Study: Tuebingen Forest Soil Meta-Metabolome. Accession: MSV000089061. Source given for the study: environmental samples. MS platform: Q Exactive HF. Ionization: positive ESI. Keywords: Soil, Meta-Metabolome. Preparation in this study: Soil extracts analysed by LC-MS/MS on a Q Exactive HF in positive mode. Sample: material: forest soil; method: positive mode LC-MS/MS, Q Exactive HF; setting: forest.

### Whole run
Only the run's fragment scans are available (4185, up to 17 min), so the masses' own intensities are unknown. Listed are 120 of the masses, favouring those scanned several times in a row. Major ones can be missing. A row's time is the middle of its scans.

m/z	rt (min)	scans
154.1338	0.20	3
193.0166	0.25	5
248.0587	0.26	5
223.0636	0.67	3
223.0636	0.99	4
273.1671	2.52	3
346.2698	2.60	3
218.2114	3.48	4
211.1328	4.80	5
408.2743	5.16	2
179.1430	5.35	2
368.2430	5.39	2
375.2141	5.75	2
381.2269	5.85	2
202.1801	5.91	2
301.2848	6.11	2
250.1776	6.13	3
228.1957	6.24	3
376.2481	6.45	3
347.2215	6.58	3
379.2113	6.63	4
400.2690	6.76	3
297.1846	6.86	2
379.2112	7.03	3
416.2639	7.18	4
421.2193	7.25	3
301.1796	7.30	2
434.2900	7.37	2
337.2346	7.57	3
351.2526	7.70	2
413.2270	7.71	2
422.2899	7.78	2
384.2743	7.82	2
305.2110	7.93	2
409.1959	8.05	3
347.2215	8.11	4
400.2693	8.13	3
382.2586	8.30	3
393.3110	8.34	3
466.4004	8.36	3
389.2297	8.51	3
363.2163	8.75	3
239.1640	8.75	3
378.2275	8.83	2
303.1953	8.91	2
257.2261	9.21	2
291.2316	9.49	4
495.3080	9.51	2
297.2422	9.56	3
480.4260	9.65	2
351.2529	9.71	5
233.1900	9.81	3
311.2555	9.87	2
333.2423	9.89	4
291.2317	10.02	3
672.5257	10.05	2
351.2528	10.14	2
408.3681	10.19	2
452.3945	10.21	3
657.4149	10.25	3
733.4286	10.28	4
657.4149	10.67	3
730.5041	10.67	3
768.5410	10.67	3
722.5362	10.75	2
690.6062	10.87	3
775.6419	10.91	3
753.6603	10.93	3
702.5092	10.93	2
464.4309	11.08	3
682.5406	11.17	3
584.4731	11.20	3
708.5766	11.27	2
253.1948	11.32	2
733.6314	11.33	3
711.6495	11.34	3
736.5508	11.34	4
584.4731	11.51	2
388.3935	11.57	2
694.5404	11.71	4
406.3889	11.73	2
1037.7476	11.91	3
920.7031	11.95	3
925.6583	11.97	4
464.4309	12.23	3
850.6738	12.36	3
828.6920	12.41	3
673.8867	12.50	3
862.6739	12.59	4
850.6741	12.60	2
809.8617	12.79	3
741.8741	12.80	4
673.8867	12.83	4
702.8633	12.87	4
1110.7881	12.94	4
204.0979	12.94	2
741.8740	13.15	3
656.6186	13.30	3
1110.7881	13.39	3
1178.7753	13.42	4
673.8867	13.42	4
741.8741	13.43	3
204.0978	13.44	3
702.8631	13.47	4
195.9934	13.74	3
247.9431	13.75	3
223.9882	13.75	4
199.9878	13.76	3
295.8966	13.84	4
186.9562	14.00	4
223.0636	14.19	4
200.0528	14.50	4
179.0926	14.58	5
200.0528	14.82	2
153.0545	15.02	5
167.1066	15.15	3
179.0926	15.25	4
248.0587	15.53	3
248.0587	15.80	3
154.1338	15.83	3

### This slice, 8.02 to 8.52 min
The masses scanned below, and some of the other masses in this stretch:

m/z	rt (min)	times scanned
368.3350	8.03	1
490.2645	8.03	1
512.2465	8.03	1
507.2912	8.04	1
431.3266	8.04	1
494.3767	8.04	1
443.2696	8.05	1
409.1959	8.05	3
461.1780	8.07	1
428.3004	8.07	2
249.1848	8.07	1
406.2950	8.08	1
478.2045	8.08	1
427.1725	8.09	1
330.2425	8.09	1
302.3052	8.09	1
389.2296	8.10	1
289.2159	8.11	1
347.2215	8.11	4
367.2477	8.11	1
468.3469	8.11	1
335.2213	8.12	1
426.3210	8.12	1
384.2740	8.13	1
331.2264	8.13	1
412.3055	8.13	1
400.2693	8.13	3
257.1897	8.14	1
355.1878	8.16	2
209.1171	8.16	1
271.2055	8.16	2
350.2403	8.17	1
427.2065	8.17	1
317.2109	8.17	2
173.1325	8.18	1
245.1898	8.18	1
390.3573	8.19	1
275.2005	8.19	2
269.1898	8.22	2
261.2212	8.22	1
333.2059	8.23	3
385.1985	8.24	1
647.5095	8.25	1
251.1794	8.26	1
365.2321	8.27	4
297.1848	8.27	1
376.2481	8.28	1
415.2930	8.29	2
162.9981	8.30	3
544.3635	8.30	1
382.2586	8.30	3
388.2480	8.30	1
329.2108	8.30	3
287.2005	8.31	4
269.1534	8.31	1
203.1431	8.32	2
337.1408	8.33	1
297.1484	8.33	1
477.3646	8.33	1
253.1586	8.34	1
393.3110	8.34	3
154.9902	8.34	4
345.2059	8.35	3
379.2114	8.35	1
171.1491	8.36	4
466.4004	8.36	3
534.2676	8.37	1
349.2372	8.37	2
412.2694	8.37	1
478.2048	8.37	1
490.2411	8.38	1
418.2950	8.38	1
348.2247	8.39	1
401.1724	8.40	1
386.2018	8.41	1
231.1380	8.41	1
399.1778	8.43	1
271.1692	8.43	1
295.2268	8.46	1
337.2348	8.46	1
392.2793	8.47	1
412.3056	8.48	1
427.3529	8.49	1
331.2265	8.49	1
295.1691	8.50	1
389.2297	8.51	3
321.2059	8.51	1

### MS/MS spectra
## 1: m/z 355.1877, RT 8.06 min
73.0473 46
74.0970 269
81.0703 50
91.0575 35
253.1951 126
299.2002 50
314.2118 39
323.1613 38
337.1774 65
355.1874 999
Ion C20H28NaO4+, likely [M+Na]+ of C20H28O4; structure open.

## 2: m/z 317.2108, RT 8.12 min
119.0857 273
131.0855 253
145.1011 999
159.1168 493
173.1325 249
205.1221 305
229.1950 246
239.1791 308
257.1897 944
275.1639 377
Ion formula C20H29O3+; adduct and structure open. Estimated probability 1.00.
Assigned peaks:
119.0857 = C9H11+
131.0855 = C10H11+
145.1011 = C11H13+
159.1168 = C12H15+
173.1325 = C13H17+
205.1221 = C13H17O2+
229.1950 = C17H25+ loss of C3H4O3
239.1791 = C18H23+ loss of C2H6O3
257.1897 = C18H25O+ loss of C2H4O2
275.1639 = C17H23O3+ loss of C3H6

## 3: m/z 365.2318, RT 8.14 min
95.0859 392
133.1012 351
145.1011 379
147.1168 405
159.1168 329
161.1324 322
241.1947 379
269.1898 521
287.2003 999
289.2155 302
Ion C21H33O5+, likely [M+H]+ of C21H32O5; structure open. Estimated probability 0.85.
Assigned peaks:
95.0859 = C7H11+
145.1011 = C11H13+
147.1168 = C11H15+
159.1168 = C12H15+
161.1324 = C12H17+
241.1947 = C18H25+
269.1898 = C19H25O+
287.2003 = C19H27O2+ loss of C2H6O3
289.2155 = C19H29O2+ loss of C2H4O3

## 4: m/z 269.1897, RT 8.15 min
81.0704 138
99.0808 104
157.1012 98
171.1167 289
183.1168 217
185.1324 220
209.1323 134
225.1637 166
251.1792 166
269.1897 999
Ion formula C19H25O+; adduct and structure open. Estimated probability 1.00.
Assigned peaks:
81.0704 = C6H9+
99.0808 = C6H11O+
157.1012 = C12H13+
171.1167 = C13H15+ loss of C6H10O
183.1168 = C14H15+ loss of C5H10O
185.1324 = C14H17+ loss of C5H8O
209.1323 = C16H17+ loss of C3H8O
225.1637 = C17H21+ loss of C2H4O
251.1792 = C19H23+ loss of H2O
269.1897 = precursor

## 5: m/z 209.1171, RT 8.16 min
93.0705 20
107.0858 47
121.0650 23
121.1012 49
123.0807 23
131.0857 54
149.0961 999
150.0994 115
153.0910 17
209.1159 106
Ion formula C12H17O3+; adduct and structure open. Estimated probability 0.99.
Assigned peaks:
107.0858 = C8H11+
131.0857 = C10H11+ loss of C2H6O3
149.0961 = C10H13O+ loss of C2H4O2
209.1159 = precursor

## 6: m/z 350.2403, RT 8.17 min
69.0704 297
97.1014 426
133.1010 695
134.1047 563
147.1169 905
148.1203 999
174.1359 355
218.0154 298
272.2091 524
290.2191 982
Tentative composition C21H33O4+. What was isolated is the M+1 isotope of that ion.

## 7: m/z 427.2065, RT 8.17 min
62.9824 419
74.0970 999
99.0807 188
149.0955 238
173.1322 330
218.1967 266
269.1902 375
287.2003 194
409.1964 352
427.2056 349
Neutral losses: H2O to 409.1964. Low-mass fragments fit 173.1322 C13H17+, 99.0807 C6H11O+.

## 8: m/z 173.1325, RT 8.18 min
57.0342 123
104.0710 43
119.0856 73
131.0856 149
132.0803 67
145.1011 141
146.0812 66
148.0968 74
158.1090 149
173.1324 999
Ion formula C13H17+; adduct and structure open.

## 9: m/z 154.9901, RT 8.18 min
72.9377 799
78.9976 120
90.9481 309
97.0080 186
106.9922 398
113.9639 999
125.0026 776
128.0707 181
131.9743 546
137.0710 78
Probably not a sample metabolite as such: iron adduct ion, FeC4H7N2O+. Estimated probability 0.90.

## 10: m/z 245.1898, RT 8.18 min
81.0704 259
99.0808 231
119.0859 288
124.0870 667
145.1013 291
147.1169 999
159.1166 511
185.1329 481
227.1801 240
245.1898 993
Ion formula C17H25O+; adduct and structure open. Estimated probability 1.00.
Assigned peaks:
81.0704 = C6H9+
99.0808 = C6H11O+
119.0859 = C9H11+
145.1013 = C11H13+
147.1169 = C11H15+ loss of C6H10O
159.1166 = C12H15+ loss of C5H10O
185.1329 = C14H17+ loss of C3H8O
227.1801 = C17H23+ loss of H2O
245.1898 = precursor

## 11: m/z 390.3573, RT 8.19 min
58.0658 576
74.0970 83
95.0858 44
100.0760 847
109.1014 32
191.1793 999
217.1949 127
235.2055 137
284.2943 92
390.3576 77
Ion C22H48NO4+, likely [M+H]+ of C22H47NO4; structure open. A better scan would help confirm this. Estimated probability 0.72.
Candidates for C22H47NO4 [M+H]+, with the chance of each:
CCCCCCCCCCCCCCN(CCO)CCOCCOCCO (in silico), p=10%
something else, p=90%
Assigned peaks:
58.0658 = C3H8N+
74.0970 = C4H12N+
95.0858 = C7H11+
100.0760 = C5H10NO+
191.1793 = C14H23+
284.2943 = C18H38NO+
390.3576 = precursor

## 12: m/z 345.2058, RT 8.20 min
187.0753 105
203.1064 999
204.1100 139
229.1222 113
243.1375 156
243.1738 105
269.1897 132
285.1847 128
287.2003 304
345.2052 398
Ion C21H29O4+, likely [M+H]+ of C21H28O4; structure open. Estimated probability 0.90. Likely class: Prenol lipids.
Assigned peaks:
187.0753 = C12H11O2+
203.1064 = C13H15O2+
229.1222 = C15H17O2+
243.1375 = C16H19O2+
243.1738 = C17H23O+
269.1897 = C19H25O+ loss of C2H4O3
285.1847 = C19H25O2+ loss of C2H4O2
287.2003 = C19H27O2+ loss of C2H2O2
345.2052 = precursor

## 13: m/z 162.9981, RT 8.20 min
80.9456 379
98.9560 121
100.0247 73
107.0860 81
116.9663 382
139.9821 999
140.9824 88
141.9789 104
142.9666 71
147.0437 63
Reads as inorganic or metal-containing ion. Estimated probability 0.80.

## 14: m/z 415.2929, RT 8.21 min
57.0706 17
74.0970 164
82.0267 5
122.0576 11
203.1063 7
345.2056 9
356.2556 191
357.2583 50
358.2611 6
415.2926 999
Tentative composition C23H40N2NaO3+. Another ion of the same compound would help confirm this. Estimated probability 0.76.
Assigned peaks:
57.0706 = C4H9+
74.0970 = C4H12N+
122.0576 = C5H9NNaO+
356.2556 = C21H35NNaO2+ loss of C2H5NO
415.2926 = precursor

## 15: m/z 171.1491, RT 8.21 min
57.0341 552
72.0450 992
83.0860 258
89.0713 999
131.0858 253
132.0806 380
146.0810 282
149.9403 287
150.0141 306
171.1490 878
Ion C9H19N2O+, likely [M+H]+ of C9H18N2O; structure open. Estimated probability 0.89.
Assigned peaks:
57.0341 = C3H5O+
72.0450 = C3H6NO+ loss of C6H13N
83.0860 = C6H11+ loss of C3H8N2O
89.0713 = C3H9N2O+ loss of C6H10
171.1490 = precursor

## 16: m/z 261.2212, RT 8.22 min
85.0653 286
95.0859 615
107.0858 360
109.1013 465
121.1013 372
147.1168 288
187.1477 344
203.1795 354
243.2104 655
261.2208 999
Ion formula C18H29O+; adduct and structure open. Estimated probability 1.00.
Assigned peaks:
85.0653 = C5H9O+
95.0859 = C7H11+
107.0858 = C8H11+
109.1013 = C8H13+
147.1168 = C11H15+
187.1477 = C14H19+ loss of C4H10O
203.1795 = C15H23+ loss of C3H6O
243.2104 = C18H27+ loss of H2O
261.2208 = precursor

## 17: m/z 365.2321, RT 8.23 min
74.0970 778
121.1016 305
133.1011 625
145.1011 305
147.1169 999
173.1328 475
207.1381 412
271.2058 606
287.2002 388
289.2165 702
Ion C21H33O5+, likely [M+H]+ of C21H32O5; structure open. Estimated probability 0.88.
Assigned peaks:
145.1011 = C11H13+
147.1169 = C11H15+
173.1328 = C13H17+
207.1381 = C13H19O2+
271.2058 = C19H27O+ loss of C2H6O4
287.2002 = C19H27O2+ loss of C2H6O3
289.2165 = C19H29O2+ loss of C2H4O3

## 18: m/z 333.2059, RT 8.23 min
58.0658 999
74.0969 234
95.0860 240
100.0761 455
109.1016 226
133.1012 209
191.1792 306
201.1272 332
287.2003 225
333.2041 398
Ion formula C20H29O4+; adduct and structure open. Estimated probability 1.00.
Assigned peaks:
95.0860 = C7H11+
109.1016 = C8H13+
191.1792 = C14H23+
201.1272 = C14H17O+
287.2003 = C19H27O2+ loss of CH2O2
333.2041 = precursor

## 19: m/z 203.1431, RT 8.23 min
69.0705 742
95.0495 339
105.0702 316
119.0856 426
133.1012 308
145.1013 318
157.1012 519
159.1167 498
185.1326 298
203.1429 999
Ion formula C14H19O+; adduct and structure open. Estimated probability 1.00.
Assigned peaks:
69.0705 = C5H9+
95.0495 = C6H7O+
105.0702 = C8H9+ loss of C6H10O
119.0856 = C9H11+ loss of C5H8O
145.1013 = C11H13+ loss of C3H6O
157.1012 = C12H13+ loss of C2H6O
159.1167 = C12H15+ loss of C2H4O
185.1326 = C14H17+ loss of H2O
203.1429 = precursor

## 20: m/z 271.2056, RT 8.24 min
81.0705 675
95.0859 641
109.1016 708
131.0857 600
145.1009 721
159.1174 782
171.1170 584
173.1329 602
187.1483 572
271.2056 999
Low-mass fragments fit 173.1329 C13H17+, 171.1170 C13H15+, 159.1174 C12H15+, 145.1009 C11H13+, 131.0857 C10H11+, 109.1016 C8H13+, 95.0859 C7H11+.

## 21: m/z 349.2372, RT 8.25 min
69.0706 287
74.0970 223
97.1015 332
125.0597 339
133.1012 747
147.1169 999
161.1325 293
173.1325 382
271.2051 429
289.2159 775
Ion C21H33O4+, likely [M+H]+ of C21H32O4; structure open. Estimated probability 0.85.
Assigned peaks:
69.0706 = C5H9+
97.1015 = C7H13+
125.0597 = C7H9O2+
147.1169 = C11H15+
161.1325 = C12H17+
173.1325 = C13H17+
271.2051 = C19H27O+ loss of C2H6O3
289.2159 = C19H29O2+ loss of C2H4O2

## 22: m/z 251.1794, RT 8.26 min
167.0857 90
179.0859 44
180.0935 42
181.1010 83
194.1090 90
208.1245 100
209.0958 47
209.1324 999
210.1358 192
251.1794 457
Ion formula C19H23+; adduct and structure open. Possibly formed in the source. Estimated probability 1.00.
Assigned peaks:
167.0857 = C13H11+ loss of C6H12
179.0859 = C14H11+ loss of C5H12
181.1010 = C14H13+ loss of C5H10
208.1245 = C16H16+•
209.1324 = C16H17+ loss of C3H6
251.1794 = precursor

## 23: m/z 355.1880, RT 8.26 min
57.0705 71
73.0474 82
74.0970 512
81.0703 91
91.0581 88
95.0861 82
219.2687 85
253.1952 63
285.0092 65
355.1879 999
Ion formula C20H28NaO4+; adduct and structure open. A better scan would help confirm this.

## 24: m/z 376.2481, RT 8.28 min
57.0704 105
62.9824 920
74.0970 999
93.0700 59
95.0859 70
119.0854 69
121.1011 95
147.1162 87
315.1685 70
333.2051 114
Tentative composition C22H34NO4+. Estimated probability 0.81.
Assigned peaks:
57.0704 = C4H9+
74.0970 = C4H12N+
93.0700 = C7H9+
95.0859 = C7H11+
119.0854 = C9H11+
147.1162 = C11H15+

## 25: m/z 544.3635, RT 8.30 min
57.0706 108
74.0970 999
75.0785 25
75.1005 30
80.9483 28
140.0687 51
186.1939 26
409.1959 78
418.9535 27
Ion formula C32H50NO6+; adduct and structure open. Another ion of the same compound would help confirm this. Estimated probability 0.93.
Assigned peaks:
57.0706 = C4H9+
74.0970 = C4H12N+

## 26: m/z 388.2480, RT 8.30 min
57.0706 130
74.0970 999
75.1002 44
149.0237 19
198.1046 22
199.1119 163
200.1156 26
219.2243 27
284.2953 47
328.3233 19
Tentative composition C23H34NO4+. Estimated probability 0.80.
Assigned peaks:
57.0706 = C4H9+
74.0970 = C4H12N+
199.1119 = C14H15O+

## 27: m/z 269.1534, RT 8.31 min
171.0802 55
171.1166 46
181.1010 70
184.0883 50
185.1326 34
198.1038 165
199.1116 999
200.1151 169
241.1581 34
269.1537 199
Ion formula C18H21O2+; adduct and structure open. Estimated probability 0.96.
Assigned peaks:
171.0802 = C12H11O+ loss of C6H10O
171.1166 = C13H15+ loss of C5H6O2
181.1010 = C14H13+ loss of C4H8O2
198.1038 = C14H14O+•
199.1116 = C14H15O+ loss of C4H6O
269.1537 = precursor

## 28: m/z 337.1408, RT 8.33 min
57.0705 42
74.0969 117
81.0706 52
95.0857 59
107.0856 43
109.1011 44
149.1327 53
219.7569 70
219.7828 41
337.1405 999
Tentative composition C19H22NaO4+. A better scan would help confirm this. Estimated probability 0.83.
Assigned peaks:
57.0705 = C4H9+
81.0706 = C6H9+
95.0857 = C7H11+
107.0856 = C8H11+
109.1011 = C8H13+
149.1327 = C11H17+
337.1405 = precursor

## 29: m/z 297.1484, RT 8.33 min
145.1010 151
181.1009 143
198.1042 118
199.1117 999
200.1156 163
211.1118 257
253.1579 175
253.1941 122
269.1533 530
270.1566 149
Ion formula C19H21O3+; adduct and structure open. Possibly formed in the source. Estimated probability 1.00.
Assigned peaks:
145.1010 = C11H13+
181.1009 = C14H13+
198.1042 = C14H14O+•
199.1117 = C14H15O+ loss of C5H6O2
211.1118 = C15H15O+ loss of C4H6O2
269.1533 = C18H21O2+ loss of CO

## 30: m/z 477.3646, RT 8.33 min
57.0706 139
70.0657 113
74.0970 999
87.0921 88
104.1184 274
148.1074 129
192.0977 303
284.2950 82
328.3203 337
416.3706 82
Low-mass fragments fit 104.1184 C4H14N3+, 87.0921 C4H11N2+, 74.0970 C4H12N+.

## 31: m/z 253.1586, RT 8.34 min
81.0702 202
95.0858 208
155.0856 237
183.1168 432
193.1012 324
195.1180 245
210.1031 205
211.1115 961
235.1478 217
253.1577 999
Tentative composition C18H21O+. Estimated probability 0.81.
Assigned peaks:
81.0702 = C6H9+
95.0858 = C7H11+
155.0856 = C12H11+ loss of C6H10O
183.1168 = C14H15+ loss of C4H6O
193.1012 = C15H13+ loss of C3H8O
195.1180 = C15H15+ loss of C3H6O
211.1115 = C15H15O+ loss of C3H6
235.1478 = C18H19+ loss of H2O
253.1577 = precursor

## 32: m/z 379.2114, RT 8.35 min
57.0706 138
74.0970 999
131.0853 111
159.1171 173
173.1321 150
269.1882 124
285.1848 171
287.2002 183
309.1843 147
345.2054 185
Ion formula C21H31O6+; adduct and structure open. A better scan would help confirm this.

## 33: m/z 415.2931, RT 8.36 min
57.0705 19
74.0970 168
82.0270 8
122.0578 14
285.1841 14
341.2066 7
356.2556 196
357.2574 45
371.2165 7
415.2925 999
Tentative composition C23H40N2NaO3+. Another ion of the same compound would help confirm this. Estimated probability 0.76.
Assigned peaks:
57.0705 = C4H9+
74.0970 = C4H12N+
82.0270 = C2H5NNaO+
122.0578 = C5H9NNaO+
356.2556 = C21H35NNaO2+ loss of C2H5NO
415.2925 = precursor

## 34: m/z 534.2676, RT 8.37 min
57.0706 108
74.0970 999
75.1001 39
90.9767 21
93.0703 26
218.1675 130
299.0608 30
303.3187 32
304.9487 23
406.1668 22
Low-mass fragments fit 74.0970 C4H12N+. Tentative formulas, best first: C21H45NO12P+, score 0.14.

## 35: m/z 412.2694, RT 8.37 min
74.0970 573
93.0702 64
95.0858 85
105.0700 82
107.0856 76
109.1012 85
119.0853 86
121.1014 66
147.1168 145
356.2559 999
Ion formula C22H38NO6+; adduct and structure open. Estimated probability 0.97.
Assigned peaks:
93.0702 = C7H9+
95.0858 = C7H11+
105.0700 = C8H9+
107.0856 = C8H11+
109.1012 = C8H13+
119.0853 = C9H11+
147.1168 = C11H15+

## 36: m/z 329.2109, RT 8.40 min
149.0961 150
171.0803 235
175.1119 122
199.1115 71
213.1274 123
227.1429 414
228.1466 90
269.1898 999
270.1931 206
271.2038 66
Ion formula C21H29O3+; adduct and structure open. Estimated probability 1.00.
Assigned peaks:
149.0961 = C10H13O+
171.0803 = C12H11O+
175.1119 = C12H15O+
199.1115 = C14H15O+
213.1274 = C15H17O+
227.1429 = C16H19O+
269.1898 = C19H25O+ loss of C2H4O2

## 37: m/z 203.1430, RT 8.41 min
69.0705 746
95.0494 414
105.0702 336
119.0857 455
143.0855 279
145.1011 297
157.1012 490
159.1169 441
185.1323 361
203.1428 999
Ion formula C14H19O+; adduct and structure open. Estimated probability 1.00.
Assigned peaks:
69.0705 = C5H9+
95.0494 = C6H7O+
105.0702 = C8H9+ loss of C6H10O
119.0857 = C9H11+ loss of C5H8O
143.0855 = C11H11+ loss of C3H8O
145.1011 = C11H13+ loss of C3H6O
157.1012 = C12H13+ loss of C2H6O
159.1169 = C12H15+ loss of C2H4O
185.1323 = C14H17+ loss of H2O
203.1428 = precursor

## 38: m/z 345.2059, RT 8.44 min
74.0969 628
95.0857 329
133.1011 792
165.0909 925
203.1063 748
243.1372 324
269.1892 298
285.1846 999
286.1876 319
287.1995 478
Ion formula C21H29O4+; adduct and structure open. Estimated probability 0.98.
Assigned peaks:
95.0857 = C7H11+
165.0909 = C10H13O2+
203.1063 = C13H15O2+
243.1372 = C16H19O2+
285.1846 = C19H25O2+ loss of C2H4O2

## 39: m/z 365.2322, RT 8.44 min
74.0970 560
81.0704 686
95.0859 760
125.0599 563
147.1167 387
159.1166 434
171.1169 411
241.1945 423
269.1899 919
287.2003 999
Ion formula C21H33O5+; adduct and structure open. Estimated probability 1.00.
Assigned peaks:
81.0704 = C6H9+
95.0859 = C7H11+
125.0599 = C7H9O2+
147.1167 = C11H15+
159.1166 = C12H15+
171.1169 = C13H15+
241.1945 = C18H25+
269.1899 = C19H25O+
287.2003 = C19H27O2+ loss of C2H6O3

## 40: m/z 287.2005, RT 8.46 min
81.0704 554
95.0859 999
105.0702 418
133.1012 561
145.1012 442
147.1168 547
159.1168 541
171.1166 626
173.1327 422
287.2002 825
Ion formula C19H27O2+; adduct and structure open. Estimated probability 1.00.
Assigned peaks:
81.0704 = C6H9+
95.0859 = C7H11+
105.0702 = C8H9+
145.1012 = C11H13+
147.1168 = C11H15+
159.1168 = C12H15+
171.1166 = C13H15+
173.1327 = C13H17+
287.2002 = precursor

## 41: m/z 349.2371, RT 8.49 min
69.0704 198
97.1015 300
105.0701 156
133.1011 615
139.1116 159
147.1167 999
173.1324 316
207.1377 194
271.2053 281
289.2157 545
Ion C21H33O4+, likely [M+H]+ of C21H32O4; structure open. Estimated probability 0.86.
Assigned peaks:
69.0704 = C5H9+
97.1015 = C7H13+
105.0701 = C8H9+
139.1116 = C9H15O+
147.1167 = C11H15+
173.1324 = C13H17+
207.1377 = C13H19O2+
271.2053 = C19H27O+ loss of C2H6O3
289.2157 = C19H29O2+ loss of C2H4O2

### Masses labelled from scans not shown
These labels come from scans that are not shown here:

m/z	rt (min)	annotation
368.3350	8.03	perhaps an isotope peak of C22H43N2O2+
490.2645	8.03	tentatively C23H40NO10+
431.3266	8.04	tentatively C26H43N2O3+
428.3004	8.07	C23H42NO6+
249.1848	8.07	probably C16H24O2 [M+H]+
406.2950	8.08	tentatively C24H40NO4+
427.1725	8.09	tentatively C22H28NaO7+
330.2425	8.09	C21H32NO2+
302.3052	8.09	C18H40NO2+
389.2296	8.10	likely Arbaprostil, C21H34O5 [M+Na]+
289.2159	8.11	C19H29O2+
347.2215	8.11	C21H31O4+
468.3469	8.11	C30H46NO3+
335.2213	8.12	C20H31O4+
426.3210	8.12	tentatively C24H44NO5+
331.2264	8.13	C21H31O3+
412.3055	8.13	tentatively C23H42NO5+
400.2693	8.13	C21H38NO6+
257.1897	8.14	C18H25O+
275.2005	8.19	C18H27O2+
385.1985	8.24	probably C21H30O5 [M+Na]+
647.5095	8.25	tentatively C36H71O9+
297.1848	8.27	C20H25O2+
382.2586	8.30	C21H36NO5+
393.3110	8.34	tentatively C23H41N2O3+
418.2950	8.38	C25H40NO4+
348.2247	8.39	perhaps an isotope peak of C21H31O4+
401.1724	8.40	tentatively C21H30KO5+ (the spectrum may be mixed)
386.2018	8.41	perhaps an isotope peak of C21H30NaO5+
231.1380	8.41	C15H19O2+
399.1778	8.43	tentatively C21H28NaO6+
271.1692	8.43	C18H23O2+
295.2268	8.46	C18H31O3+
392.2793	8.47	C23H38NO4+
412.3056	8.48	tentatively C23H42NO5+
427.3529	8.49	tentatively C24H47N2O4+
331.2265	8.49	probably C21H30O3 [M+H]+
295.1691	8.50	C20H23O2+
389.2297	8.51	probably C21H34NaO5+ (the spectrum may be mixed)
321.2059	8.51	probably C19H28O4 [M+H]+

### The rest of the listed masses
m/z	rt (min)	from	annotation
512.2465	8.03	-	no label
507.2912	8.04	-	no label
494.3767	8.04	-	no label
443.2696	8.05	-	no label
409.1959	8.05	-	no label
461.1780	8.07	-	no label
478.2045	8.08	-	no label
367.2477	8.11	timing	probably [M+H]+ of the molecule that gives 389.2296 (likely Arbaprostil)
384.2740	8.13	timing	probably [M+NH4]+ of the molecule that gives 389.2296 (likely Arbaprostil)
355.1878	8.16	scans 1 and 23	probably C20H28O4 [M+Na]+
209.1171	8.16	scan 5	C12H17O3+
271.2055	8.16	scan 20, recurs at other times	no label (perhaps background, or a peak's tail)
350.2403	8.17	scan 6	perhaps an isotope peak of C21H33O4+
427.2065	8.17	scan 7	no label
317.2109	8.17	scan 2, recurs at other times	C20H29O3+ (perhaps background, or a peak's tail)
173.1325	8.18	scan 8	probably C13H17+
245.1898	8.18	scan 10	C17H25O+
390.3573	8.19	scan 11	probably C22H47NO4 [M+H]+
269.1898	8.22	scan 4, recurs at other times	C19H25O+ (perhaps background, or a peak's tail)
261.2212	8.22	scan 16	C18H29O+
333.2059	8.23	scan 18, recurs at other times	C20H29O4+ (perhaps background, or a peak's tail)
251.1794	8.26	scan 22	C19H23+
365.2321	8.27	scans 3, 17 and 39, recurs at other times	probably C21H32O5 [M+H]+ (perhaps background, or a peak's tail)
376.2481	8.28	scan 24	tentatively C22H34NO4+
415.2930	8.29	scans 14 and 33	tentatively C23H40N2NaO3+
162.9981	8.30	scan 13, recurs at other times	probably an inorganic or metal-containing ion (perhaps background, or a peak's tail)
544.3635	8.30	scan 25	probably C32H50NO6+
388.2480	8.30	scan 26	tentatively C23H34NO4+
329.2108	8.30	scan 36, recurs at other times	C21H29O3+ (perhaps background, or a peak's tail)
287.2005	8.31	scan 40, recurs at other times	C19H27O2+ (perhaps background, or a peak's tail)
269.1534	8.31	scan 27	C18H21O2+
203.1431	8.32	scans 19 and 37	C14H19O+
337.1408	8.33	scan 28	tentatively C19H22NaO4+
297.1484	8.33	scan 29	C19H21O3+
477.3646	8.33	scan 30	no label
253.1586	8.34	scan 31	tentatively C18H21O+
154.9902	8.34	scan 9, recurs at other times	probably an iron adduct ion (perhaps background, or a peak's tail)
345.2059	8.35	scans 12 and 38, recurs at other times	probably C21H28O4 [M+H]+ (perhaps background, or a peak's tail)
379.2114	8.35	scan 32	probably C21H31O6+
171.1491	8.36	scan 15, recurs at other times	probably C9H18N2O [M+H]+ (perhaps background, or a peak's tail)
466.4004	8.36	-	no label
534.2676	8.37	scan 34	no label
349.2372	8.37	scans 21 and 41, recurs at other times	probably C21H32O4 [M+H]+ (perhaps background, or a peak's tail)
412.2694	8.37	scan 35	C22H38NO6+
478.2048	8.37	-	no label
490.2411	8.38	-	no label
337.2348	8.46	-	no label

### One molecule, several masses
- At 8.10 min, 3 masses probably come from one molecule, likely Arbaprostil (C21H34O5): 389.2296 [M+Na]+, 367.2477 [M+H]+ and 384.2740 [M+NH4]+.